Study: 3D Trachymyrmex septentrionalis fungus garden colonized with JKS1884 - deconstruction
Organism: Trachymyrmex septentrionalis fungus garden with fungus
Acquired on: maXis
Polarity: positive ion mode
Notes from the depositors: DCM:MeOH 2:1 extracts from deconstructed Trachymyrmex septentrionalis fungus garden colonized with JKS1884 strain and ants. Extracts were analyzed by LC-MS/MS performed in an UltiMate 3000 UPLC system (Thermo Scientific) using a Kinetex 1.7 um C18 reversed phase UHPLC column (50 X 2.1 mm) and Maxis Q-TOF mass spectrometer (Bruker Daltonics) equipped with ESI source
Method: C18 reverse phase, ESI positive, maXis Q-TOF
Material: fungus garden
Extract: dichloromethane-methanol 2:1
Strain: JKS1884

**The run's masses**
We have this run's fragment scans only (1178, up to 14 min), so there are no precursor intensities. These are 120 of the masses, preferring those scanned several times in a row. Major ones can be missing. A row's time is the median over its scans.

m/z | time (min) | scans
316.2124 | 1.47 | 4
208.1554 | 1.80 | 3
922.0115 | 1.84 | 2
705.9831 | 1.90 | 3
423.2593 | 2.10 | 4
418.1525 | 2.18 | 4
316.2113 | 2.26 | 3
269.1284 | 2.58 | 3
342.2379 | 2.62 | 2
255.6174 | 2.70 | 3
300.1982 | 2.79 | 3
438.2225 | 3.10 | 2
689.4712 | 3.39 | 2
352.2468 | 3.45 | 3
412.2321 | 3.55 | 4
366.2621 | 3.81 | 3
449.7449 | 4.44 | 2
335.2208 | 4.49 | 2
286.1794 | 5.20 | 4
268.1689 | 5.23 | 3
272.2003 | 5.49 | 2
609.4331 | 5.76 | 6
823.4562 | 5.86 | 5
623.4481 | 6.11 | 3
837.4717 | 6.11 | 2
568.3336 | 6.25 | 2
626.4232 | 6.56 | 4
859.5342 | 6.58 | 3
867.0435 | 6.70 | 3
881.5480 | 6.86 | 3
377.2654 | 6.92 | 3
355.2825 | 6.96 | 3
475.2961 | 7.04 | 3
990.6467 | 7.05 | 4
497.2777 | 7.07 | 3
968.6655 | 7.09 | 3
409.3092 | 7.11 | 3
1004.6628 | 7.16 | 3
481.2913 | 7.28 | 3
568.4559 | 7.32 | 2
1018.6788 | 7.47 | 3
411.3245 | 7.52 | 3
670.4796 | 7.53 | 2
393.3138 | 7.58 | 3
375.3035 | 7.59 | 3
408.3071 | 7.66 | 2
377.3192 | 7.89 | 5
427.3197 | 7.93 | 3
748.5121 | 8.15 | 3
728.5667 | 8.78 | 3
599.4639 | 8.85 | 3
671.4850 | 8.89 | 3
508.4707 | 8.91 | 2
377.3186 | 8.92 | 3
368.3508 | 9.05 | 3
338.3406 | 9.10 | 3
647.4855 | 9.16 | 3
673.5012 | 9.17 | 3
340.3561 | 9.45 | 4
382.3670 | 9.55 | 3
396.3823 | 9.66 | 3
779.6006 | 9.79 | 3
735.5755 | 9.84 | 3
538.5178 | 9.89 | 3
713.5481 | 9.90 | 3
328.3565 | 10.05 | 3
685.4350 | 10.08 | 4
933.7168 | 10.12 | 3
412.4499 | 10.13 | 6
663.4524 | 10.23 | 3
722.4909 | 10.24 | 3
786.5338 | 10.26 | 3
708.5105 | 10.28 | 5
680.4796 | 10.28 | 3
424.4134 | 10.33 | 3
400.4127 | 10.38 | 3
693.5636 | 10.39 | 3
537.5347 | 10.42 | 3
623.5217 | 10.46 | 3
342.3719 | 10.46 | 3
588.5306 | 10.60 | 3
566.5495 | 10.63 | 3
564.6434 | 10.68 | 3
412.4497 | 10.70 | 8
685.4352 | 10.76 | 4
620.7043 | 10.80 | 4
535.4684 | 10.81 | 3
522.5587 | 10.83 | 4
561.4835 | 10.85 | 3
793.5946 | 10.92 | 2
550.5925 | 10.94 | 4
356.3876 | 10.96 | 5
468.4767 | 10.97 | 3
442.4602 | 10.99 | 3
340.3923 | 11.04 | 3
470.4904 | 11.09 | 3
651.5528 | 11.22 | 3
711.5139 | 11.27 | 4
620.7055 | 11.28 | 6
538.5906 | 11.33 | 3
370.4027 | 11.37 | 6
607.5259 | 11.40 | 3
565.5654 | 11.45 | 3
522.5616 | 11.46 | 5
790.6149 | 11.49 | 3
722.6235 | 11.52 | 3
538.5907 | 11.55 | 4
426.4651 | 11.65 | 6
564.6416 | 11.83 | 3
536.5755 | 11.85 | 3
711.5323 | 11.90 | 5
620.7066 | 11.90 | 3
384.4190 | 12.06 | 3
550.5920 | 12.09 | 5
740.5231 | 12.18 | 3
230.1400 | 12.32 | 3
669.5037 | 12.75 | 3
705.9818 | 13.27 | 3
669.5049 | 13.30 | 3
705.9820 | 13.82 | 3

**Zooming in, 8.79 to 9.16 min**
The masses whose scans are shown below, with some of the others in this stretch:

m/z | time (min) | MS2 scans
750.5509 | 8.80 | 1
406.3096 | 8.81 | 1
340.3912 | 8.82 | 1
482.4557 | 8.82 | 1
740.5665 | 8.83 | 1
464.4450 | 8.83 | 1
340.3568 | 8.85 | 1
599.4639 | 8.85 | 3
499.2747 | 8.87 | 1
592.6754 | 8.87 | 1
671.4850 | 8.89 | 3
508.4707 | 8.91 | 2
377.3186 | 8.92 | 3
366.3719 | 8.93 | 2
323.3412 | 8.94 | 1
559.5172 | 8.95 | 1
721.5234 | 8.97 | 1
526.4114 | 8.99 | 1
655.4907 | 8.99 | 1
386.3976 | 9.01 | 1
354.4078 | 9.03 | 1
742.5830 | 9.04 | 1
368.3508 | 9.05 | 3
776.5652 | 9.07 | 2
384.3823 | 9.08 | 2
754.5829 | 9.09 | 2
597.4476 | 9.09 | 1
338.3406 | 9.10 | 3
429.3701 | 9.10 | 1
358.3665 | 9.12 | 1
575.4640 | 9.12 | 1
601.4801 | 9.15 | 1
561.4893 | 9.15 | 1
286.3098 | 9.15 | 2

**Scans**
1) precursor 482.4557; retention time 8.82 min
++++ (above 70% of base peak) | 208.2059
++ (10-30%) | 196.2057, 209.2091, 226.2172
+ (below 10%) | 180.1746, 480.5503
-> Likely the lipid Cer 30:1;O2 (C30H59NO3, [M+H]+). Confidence 0.71.
Fragment ions: m/z 226.2172 C14H28NO+; m/z 208.2059 C14H26N+; m/z 196.2057 C13H26N+

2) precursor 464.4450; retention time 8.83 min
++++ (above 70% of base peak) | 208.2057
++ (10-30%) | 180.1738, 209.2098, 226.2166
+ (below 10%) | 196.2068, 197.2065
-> Likely the lipid Cer 30:1;O2 (C30H59NO3, [M+H-H2O]+). Confidence 0.75.
Fragment ions: m/z 226.2166 C14H28NO+; m/z 208.2057 C14H26N+; m/z 196.2068 C13H26N+; m/z 180.1738 C12H22N+

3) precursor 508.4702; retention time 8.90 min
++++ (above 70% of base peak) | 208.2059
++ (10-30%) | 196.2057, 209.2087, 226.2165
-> Tentatively the lipid Cer 32:2;O2 (C32H61NO3, [M+H]+). Confidence 0.59.
Fragment ions: m/z 226.2165 C14H28NO+; m/z 208.2059 C14H26N+; m/z 196.2057 C13H26N+

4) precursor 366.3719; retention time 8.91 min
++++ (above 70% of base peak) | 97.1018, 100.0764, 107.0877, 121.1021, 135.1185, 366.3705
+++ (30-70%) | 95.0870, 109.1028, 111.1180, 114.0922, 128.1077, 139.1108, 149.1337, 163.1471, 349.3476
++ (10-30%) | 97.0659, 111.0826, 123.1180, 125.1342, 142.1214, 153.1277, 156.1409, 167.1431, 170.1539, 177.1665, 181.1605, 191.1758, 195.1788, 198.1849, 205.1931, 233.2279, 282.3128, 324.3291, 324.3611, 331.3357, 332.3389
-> Neutral losses: NH3 to 349.3476, H2O + NH3 to 331.3357, C2H2O to 324.3611. Low-mass fragments fit 167.1431 C11H19O+, 153.1277 C10H17O+, 128.1077 C7H14NO+, 114.0922 C6H12NO+, 100.0764 C5H10NO+, 97.1018 C7H13+. No confident formula. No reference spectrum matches.

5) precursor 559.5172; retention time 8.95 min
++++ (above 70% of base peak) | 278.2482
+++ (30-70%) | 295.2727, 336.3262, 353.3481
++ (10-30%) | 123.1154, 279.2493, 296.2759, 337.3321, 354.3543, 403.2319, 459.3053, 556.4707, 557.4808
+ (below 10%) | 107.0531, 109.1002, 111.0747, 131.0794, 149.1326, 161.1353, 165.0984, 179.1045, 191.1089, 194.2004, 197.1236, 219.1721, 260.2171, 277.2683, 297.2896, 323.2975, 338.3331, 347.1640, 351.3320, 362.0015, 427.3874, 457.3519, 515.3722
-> Ion formula probably C34H68N2NaO2+. This ion alone may not settle the call. Confidence 0.57.
Fragment ions: m/z 336.3262 C22H42NO+; m/z 297.2896 C18H37N2O+; m/z 295.2727 C16H36N2NaO+; m/z 278.2482 C18H32NO+; m/z 219.1721 C13H24NaO+; m/z 179.1045 C9H16NaO2+; m/z 149.1326 C11H17+

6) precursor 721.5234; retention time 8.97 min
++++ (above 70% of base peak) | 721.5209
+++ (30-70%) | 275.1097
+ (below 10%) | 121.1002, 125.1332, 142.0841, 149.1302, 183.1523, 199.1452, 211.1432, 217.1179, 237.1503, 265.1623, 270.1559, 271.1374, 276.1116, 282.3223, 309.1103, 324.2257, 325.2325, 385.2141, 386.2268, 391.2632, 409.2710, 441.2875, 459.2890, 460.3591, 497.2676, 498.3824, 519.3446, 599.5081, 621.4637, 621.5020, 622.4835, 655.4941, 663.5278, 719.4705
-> Low-mass fragments fit 125.1332 C9H17+. No confident formula. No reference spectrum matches.

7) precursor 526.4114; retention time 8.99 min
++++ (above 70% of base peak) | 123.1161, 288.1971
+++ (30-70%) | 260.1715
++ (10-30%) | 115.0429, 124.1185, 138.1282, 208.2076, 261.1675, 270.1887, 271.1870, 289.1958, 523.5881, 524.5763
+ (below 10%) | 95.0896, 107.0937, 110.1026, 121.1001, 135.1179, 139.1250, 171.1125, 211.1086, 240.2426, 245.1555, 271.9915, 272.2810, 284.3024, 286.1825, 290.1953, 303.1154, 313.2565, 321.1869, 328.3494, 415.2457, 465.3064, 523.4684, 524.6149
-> Low-mass fragments fit 138.1282 C9H16N+, 123.1161 C9H15+. No confident formula. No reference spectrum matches.

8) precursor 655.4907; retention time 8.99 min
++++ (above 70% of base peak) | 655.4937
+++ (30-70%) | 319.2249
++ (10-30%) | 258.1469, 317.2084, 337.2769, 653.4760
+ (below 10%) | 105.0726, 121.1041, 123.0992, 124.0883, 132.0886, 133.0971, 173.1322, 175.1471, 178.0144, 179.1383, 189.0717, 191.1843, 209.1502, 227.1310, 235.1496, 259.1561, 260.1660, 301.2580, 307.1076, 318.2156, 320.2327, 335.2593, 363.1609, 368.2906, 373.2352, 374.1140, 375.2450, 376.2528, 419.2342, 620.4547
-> Ion formula probably C39H68NaO6+. This scan alone may not settle the call.

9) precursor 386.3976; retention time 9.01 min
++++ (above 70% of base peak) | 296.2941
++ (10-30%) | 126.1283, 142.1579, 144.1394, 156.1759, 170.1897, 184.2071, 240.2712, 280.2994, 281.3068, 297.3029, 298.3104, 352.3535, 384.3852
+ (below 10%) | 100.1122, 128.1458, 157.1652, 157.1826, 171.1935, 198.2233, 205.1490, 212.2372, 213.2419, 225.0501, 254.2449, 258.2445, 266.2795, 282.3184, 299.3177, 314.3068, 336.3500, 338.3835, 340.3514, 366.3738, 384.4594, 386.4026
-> Ion formula probably C24H52NO2+. This scan alone may not settle the call.

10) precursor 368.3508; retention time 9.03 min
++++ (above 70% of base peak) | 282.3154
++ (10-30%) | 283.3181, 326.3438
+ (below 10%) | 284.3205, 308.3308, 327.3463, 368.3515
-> Composition C23H46NO2+; not identified further. Confidence 0.99.
Fragment ions: m/z 368.3515 C23H46NO2+ precursor; m/z 308.3308 C21H42N+ loss of C2H4O2; m/z 282.3154 C19H40N+ loss of C4H6O2

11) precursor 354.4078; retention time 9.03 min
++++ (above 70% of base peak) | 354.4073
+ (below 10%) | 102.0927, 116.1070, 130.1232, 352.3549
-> Ion formula probably C24H52N+. This scan alone may not settle the call.

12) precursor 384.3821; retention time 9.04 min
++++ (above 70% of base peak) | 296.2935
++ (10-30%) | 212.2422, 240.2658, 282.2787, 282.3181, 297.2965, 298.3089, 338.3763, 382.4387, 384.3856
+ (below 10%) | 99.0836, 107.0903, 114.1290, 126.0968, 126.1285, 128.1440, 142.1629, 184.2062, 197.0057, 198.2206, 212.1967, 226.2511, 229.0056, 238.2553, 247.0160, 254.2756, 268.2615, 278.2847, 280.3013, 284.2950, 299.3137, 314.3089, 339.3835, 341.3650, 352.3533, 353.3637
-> C24H50NO2+; most likely C24H49NO2 as [M+H]+. No structure assigned. This scan alone may not settle the call. Confidence 0.81.
Fragment ions: m/z 384.3856 C24H50NO2+ precursor; m/z 338.3763 C23H48N+ loss of CH2O2; m/z 298.3089 C19H40NO+ loss of C5H10O; m/z 296.2935 C19H38NO+ loss of C5H12O; m/z 284.2950 C18H38NO+ loss of C6H12O; m/z 282.2787 C18H36NO+ loss of C6H14O; m/z 280.3013 C19H38N+ loss of C5H12O2; m/z 198.2206 C13H28N+ loss of C11H22O2; m/z 184.2062 C12H26N+; m/z 128.1440 C8H18N+; m/z 126.1285 C8H16N+

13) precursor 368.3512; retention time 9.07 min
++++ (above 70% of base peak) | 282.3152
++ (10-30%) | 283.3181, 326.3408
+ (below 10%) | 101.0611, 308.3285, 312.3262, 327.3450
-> Composition C23H46NO2+; not identified further. Confidence 0.99.
Fragment ions: m/z 326.3408 C21H44NO+ loss of C2H2O; m/z 312.3262 C20H42NO+ loss of C3H4O; m/z 282.3152 C19H40N+ loss of C4H6O2

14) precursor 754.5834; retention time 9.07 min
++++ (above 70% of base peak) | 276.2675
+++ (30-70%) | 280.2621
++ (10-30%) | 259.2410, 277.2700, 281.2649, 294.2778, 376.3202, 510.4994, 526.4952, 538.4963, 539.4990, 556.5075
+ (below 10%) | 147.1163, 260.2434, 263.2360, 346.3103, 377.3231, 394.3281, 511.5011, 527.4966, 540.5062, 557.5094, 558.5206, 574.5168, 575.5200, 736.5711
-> C43H80NO9+; most likely C43H79NO9 as [M+H]+. No structure assigned. Confidence 0.99.
Fragment ions: m/z 736.5711 C43H78NO8+ loss of H2O; m/z 575.5200 C41H67O+; m/z 556.5075 C37H66NO2+ loss of C6H14O7; m/z 376.3202 C24H42NO2+; m/z 346.3103 C23H40NO+; m/z 294.2778 C19H36NO+; m/z 280.2621 C18H34NO+; m/z 276.2675 C19H34N+; m/z 263.2360 C18H31O+; m/z 259.2410 C19H31+

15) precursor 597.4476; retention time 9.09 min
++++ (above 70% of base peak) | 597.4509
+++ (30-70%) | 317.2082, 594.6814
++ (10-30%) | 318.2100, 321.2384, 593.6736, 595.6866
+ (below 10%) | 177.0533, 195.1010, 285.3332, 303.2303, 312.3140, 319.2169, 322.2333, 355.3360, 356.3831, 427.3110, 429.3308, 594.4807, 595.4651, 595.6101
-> Ion formula probably C36H62NaO5+.

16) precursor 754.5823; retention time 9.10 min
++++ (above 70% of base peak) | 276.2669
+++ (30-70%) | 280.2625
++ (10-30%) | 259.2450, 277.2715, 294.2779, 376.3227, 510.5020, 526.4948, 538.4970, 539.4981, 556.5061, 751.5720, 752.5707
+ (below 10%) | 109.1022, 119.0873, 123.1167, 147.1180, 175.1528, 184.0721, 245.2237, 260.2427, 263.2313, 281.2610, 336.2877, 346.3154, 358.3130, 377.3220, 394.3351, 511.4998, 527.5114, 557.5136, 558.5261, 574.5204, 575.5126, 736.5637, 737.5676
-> Composition C43H80NO9+; not identified further.

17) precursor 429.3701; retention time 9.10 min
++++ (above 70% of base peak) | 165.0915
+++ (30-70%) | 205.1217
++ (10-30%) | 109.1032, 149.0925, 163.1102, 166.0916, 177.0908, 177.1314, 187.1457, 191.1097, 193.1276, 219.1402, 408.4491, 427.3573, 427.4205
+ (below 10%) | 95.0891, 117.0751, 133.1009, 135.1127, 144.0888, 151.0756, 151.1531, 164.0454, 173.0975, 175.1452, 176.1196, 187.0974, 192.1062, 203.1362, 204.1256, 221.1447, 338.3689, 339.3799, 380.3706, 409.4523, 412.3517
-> Ion formula probably C29H49O2+.

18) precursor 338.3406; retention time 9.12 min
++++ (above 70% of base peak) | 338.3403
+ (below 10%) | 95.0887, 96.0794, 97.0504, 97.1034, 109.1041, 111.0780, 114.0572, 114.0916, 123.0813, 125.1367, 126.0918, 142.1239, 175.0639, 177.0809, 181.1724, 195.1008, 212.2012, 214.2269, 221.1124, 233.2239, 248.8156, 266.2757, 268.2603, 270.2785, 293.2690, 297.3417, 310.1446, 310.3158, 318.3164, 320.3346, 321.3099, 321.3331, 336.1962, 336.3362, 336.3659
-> Ion formula probably C22H44NO+.

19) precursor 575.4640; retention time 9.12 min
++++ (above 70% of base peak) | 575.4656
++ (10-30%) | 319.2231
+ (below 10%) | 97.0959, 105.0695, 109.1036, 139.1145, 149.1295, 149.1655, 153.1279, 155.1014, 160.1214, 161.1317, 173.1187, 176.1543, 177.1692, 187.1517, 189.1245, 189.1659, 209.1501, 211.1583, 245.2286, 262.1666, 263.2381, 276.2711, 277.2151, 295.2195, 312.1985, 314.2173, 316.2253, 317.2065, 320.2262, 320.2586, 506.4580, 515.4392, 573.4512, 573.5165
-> Ion formula probably C36H63O5+. This scan alone may not settle the call.

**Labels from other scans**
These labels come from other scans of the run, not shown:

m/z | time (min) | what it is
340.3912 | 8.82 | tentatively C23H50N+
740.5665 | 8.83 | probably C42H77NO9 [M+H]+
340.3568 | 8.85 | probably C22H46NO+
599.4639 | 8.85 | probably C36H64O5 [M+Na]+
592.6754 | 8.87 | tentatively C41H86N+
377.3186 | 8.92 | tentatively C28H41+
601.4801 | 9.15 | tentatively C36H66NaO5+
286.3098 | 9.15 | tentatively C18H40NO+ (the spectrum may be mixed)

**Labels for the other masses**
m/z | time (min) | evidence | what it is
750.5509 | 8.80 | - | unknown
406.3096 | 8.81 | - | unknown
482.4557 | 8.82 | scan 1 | likely Cer 30:1;O2, C30H59NO3 [M+H]+
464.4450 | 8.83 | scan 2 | likely Cer 30:1;O2, C30H59NO3 [M+H-H2O]+
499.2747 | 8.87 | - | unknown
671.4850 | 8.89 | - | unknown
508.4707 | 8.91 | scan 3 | tentatively Cer 32:2;O2, C32H61NO3 [M+H]+
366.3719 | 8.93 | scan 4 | unknown
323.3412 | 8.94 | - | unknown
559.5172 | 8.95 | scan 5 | tentatively C34H68N2NaO2+
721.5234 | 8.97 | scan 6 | unknown
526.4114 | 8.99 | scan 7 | unknown
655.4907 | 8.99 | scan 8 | tentatively C39H68NaO6+
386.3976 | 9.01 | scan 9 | tentatively C24H52NO2+
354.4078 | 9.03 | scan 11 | tentatively C24H52N+
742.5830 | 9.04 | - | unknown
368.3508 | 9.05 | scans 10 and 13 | C23H46NO2+
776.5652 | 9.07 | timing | probably [M+Na]+ of the molecule that gives 754.5829 (C43H79NO9)
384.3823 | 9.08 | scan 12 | probably C24H49NO2 [M+H]+
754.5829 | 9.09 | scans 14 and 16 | probably C43H79NO9 [M+H]+
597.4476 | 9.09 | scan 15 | tentatively C36H62NaO5+
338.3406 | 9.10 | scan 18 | tentatively C22H44NO+
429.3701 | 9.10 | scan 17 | tentatively C29H49O2+
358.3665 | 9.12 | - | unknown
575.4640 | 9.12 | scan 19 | tentatively C36H63O5+
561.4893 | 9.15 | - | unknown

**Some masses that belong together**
- At 9.09 min, 2 masses probably come from one molecule, C43H79NO9: 754.5829 [M+H]+ and 776.5652 [M+Na]+.